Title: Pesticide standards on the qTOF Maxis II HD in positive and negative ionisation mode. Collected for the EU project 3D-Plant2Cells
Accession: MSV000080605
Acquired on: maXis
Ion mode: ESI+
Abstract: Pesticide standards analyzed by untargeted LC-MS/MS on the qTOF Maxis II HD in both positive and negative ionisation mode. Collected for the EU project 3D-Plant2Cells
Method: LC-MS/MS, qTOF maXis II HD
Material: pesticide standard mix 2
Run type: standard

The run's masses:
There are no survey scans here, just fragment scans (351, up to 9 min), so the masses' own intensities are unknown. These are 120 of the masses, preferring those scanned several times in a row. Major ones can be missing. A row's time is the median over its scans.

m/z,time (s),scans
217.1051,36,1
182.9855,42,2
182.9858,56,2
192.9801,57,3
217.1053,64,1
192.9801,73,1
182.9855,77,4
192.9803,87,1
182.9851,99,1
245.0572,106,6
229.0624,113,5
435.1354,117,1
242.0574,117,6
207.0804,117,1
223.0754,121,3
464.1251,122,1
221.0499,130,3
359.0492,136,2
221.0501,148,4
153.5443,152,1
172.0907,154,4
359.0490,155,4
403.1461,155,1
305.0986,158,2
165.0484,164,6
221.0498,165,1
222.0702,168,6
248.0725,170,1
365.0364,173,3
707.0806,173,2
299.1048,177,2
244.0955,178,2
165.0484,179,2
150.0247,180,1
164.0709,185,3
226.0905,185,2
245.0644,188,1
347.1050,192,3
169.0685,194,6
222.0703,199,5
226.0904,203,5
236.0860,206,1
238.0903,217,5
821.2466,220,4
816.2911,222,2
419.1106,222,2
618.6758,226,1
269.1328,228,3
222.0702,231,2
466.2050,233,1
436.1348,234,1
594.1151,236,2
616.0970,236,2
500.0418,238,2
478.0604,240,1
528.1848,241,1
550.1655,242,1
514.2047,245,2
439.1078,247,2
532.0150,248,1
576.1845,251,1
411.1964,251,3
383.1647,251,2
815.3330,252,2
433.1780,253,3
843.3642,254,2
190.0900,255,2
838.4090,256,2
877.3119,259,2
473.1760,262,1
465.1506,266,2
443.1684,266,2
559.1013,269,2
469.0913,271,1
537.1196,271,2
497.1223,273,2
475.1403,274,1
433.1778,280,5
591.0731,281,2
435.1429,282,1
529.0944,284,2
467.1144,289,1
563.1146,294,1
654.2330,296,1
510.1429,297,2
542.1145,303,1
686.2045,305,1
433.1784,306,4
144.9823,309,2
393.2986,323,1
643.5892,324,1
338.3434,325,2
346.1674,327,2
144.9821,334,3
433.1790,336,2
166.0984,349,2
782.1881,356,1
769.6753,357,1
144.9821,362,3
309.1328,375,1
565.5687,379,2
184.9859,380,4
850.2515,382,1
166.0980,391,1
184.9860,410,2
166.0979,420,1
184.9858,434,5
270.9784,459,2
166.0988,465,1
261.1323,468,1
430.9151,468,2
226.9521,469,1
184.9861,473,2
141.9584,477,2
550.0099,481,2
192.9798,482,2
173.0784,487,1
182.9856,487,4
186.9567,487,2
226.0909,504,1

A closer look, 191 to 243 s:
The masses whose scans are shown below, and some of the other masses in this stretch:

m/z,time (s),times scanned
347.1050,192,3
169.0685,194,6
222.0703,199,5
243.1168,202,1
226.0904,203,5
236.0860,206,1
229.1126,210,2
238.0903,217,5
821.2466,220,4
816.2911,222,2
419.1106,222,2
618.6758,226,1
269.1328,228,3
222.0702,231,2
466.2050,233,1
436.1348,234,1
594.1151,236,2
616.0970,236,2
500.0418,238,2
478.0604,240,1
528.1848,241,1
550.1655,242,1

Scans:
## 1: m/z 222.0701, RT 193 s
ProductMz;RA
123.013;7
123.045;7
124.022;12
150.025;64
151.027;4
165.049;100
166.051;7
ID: Fragment formulas: 165.049 C8H9N2S+, 124.022 C6H6NS+. Neutral formula C10H11N3OS ([M+H]+); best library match Methabenzthiazuron, SMILES CNC(=O)N(C)c1nc2ccccc2s1. Class: Organoheterocyclic compounds / Benzothiazoles.

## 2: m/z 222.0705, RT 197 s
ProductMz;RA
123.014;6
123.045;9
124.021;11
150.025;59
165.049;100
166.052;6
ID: Assigned product ions: 165.049 C8H9N2S+, 124.021 C6H6NS+. [M+H]+ of Methabenzthiazuron (C10H11N3OS); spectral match. s1c(N(C)C(=O)NC)nc2ccccc12. Belongs to Organoheterocyclic compounds / Benzothiazoles.

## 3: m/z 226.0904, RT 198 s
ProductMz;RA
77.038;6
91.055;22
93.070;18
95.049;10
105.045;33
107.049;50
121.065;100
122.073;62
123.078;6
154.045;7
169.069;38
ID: Assigned product ions: 169.069 C9H13OS+, 121.065 C8H9O+, 107.049 C7H7O+. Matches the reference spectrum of Methiocarb. Formula C11H15NO2S, ion [M+H]+, structure CNC(=O)Oc1cc(C)c(SC)c(C)c1. (Benzenoids / Benzene and substituted derivatives)

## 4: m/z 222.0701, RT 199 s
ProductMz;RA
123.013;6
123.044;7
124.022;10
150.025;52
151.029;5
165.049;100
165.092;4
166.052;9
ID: Peaks explained: 165.049 C8H9N2S+, 124.022 C6H6NS+. Level 2: Methabenzthiazuron | C10H11N3OS | [M+H]+ | CNC(=O)N(C)c1nc2ccccc2s1. Class: Organoheterocyclic compounds / Benzothiazoles.

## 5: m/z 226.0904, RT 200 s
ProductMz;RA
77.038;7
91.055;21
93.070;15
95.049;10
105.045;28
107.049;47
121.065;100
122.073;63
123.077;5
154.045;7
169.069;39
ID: Diagnostic: 77.038 phenyl. [M+H]+ of Methiocarb (C11H15NO2S); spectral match. CNC(=O)Oc1cc(C)c(SC)c(C)c1. Belongs to Benzene and substituted derivatives.

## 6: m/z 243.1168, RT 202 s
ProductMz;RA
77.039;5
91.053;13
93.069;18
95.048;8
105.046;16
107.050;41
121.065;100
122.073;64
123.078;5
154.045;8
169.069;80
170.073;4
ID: Comes out with scan 3, and the two masses fit one molecule, C11H15NO2S, as [M+H]+ there and [M+NH4]+ here. Without that clue: Peaks explained: 169.069 C9H13OS+, 121.065 C8H9O+, 107.050 C7H7O+, 93.069 C7H9+. Ethiofencarb, C11H15NO2S, [M+NH4]+, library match (level 2). SMILES CCSCc1ccccc1OC(=O)NC. Class: Benzene and substituted derivatives.

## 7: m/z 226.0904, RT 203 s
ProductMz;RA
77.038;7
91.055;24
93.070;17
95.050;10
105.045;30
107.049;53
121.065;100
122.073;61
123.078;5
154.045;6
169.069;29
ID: Fragment formulas: 169.069 C9H13OS+, 121.065 C8H9O+, 107.049 C7H7O+. [M+H]+, C11H15NO2S, c1(SC)c(C)cc(OC(=O)NC)cc1C, Methiocarb [level 2]. Class: Benzene and substituted derivatives.

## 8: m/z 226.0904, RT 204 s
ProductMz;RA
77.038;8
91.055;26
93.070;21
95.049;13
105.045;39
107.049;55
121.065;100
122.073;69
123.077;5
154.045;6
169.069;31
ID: Peaks explained: 121.065 C8H9O+, 107.049 C7H7O+. Putatively Methiocarb (C11H15NO2S, [M+H]+): CNC(=O)Oc1cc(C)c(SC)c(C)c1. Compound class: Benzene and substituted derivatives.

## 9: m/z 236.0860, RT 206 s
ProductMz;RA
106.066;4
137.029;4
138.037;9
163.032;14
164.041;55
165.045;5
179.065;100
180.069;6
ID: Assigned ions: 179.065 C9H11N2S+, 138.037 C7H8NS+, 106.066 C7H8N+. Likely formula C11H13N3OS ([M+H]+, ion C11H14N3OS+).
Possible structures for C11H13N3OS [M+H]+ (probability):
- 1,3-dimethyl-1-(5-methyl-1,3-benzothiazol-2-yl)urea, CNC(=O)N(C)c1nc2cc(C)ccc2s1: 0.10
- not listed: 0.90

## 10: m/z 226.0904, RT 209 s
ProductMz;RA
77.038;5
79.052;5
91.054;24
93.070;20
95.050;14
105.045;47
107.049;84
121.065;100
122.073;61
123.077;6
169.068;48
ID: Diagnostic: 77.038 phenyl. C11H15NO2S, [M+H]+: Methiocarb or an isomer (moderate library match). CNC(=O)Oc1cc(C)c(SC)c(C)c1. Compound class: Benzene and substituted derivatives.

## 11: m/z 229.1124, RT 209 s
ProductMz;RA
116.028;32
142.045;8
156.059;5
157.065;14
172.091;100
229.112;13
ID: Fragment formulas: 172.091 C7H14N3S+, 156.059 C6H10N3S+, 116.028 C3H6N3S+. Putatively Tebuthiuron (C9H16N4OS, [M+H]+): CN(C(=O)NC)c1nnc(C(C)(C)C)s1. Compound class: Organoheterocyclic compounds > Azoles.

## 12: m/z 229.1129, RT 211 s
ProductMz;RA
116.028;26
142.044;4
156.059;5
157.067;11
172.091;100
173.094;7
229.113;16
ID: Assigned ions: 172.091 C7H14N3S+, 156.059 C6H10N3S+, 142.044 C5H8N3S+, 116.028 C3H6N3S+. [M+H]+, C9H16N4OS, N(C)(C(=O)NC)c1nnc(C(C)(C)C)s1, Tebuthiuron [level 2]. Class: Organoheterocyclic compounds > Azoles.

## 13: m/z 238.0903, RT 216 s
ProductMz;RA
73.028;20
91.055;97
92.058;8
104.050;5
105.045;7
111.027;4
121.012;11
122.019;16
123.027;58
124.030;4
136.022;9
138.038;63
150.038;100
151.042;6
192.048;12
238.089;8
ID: Composition C12H16NO2S+; not identified further.

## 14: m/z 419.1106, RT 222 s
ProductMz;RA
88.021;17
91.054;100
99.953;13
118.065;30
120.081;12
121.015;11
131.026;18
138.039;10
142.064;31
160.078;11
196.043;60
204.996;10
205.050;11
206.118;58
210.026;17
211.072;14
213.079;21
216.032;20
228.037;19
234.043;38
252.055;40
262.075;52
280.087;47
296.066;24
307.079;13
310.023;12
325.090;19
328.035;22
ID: Losses from the precursor: C8H13NO5 to 216.032. Fragments with one fitting formula: 120.081 C8H10N+, 91.054 C7H7+. Commonly read as 91.054 (benzyl or tropylium), though other structures fit. No confident formula. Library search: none.

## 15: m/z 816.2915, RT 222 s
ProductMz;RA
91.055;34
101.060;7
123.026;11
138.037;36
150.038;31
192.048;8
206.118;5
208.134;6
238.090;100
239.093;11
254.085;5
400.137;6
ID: Fragments with one fitting formula: 101.060 C5H9O2+, 91.055 C7H7+. Commonly read as 91.055 (benzyl or tropylium), though other structures fit. No confident formula. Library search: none.

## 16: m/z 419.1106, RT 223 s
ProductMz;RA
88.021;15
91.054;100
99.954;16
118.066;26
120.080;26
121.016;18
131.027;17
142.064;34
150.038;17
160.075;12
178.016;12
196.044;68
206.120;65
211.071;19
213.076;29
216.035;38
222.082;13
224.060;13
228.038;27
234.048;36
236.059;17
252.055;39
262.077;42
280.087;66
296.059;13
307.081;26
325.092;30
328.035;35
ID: Fragments with one fitting formula: 118.066 C8H8N+, 91.054 C7H7+. Commonly read as 91.054 (benzyl or tropylium), though other structures fit. No confident formula. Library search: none.

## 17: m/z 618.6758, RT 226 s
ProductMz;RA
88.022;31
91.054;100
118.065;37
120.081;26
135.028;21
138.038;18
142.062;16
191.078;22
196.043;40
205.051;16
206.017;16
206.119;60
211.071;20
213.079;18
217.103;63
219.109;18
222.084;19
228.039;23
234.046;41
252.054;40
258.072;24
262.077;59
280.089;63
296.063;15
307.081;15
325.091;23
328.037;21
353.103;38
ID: Fragments with one fitting formula: 142.062 C5H8N3O2+, 118.065 C8H8N+. No confident formula. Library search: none.

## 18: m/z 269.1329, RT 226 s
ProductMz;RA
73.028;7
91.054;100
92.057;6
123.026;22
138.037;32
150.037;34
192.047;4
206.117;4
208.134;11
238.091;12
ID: Losses from the precursor: CH5N to 238.091. Fragments with one fitting formula: 91.054 C7H7+. Commonly read as 91.054 (benzyl or tropylium), though other structures fit. No confident formula. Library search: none.

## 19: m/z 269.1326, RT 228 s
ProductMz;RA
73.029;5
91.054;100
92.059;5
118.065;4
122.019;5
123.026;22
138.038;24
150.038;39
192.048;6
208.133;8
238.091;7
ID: Ranked ion formulas (unconfirmed): C13H21N2O2S+, score 0.71. Top candidate: [M+H]+ of C13H20N2O2S. If C13H21N2O2S+: peaks explained: 208.133 C12H18NO2+, 192.048 C10H10NOS+, 150.038 C8H8NS+, 138.038 C7H8NS+, 123.026 C7H7S+, 91.054 C7H7+. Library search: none.

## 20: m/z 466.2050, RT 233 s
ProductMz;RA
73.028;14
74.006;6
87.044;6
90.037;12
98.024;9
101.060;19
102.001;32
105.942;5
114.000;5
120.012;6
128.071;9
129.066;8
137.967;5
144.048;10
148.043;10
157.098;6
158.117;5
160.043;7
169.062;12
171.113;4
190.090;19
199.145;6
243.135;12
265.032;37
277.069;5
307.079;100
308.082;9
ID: Fragments with one fitting formula: 169.062 C7H9N2O3+, 128.071 C6H10NO2+, 101.060 C5H9O2+, 98.024 C4H4NO2+, 73.028 C3H5O2+. No confident formula. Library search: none.

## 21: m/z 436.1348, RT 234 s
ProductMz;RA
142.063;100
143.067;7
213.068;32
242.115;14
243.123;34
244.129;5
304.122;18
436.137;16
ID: Ranked ion formulas (unconfirmed): C18H27N3NaO4S2+, score 0.15. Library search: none.

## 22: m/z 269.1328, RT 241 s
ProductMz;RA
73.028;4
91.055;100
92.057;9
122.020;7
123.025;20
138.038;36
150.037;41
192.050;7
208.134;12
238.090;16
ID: Losses from the precursor: CH5N to 238.090. Fragments with one fitting formula: 91.055 C7H7+. Commonly read as 91.055 (benzyl or tropylium), though other structures fit. No confident formula. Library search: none.

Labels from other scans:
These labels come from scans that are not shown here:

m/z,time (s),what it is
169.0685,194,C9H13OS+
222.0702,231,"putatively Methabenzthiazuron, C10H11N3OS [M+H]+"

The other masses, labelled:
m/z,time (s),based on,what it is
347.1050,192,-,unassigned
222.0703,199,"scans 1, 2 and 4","putatively Methabenzthiazuron, C10H11N3OS [M+H]+"
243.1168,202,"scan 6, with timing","putatively Ethiofencarb, C11H15NO2S [M+NH4]+, though it may just be [M+NH4]+ of the molecule that gives 226.0904 (putatively Methiocarb)"
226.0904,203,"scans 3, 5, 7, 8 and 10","putatively Methiocarb, C11H15NO2S [M+H]+"
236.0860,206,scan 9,probably C11H13N3OS [M+H]+
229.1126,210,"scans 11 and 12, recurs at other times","putatively Tebuthiuron, C9H16N4OS [M+H]+ (perhaps background, or a peak's tail)"
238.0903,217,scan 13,C12H16NO2S+
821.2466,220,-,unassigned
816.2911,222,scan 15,unassigned
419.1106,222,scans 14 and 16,unassigned
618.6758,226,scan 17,unassigned
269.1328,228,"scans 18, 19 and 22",unassigned
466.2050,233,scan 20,unassigned
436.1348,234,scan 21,unassigned
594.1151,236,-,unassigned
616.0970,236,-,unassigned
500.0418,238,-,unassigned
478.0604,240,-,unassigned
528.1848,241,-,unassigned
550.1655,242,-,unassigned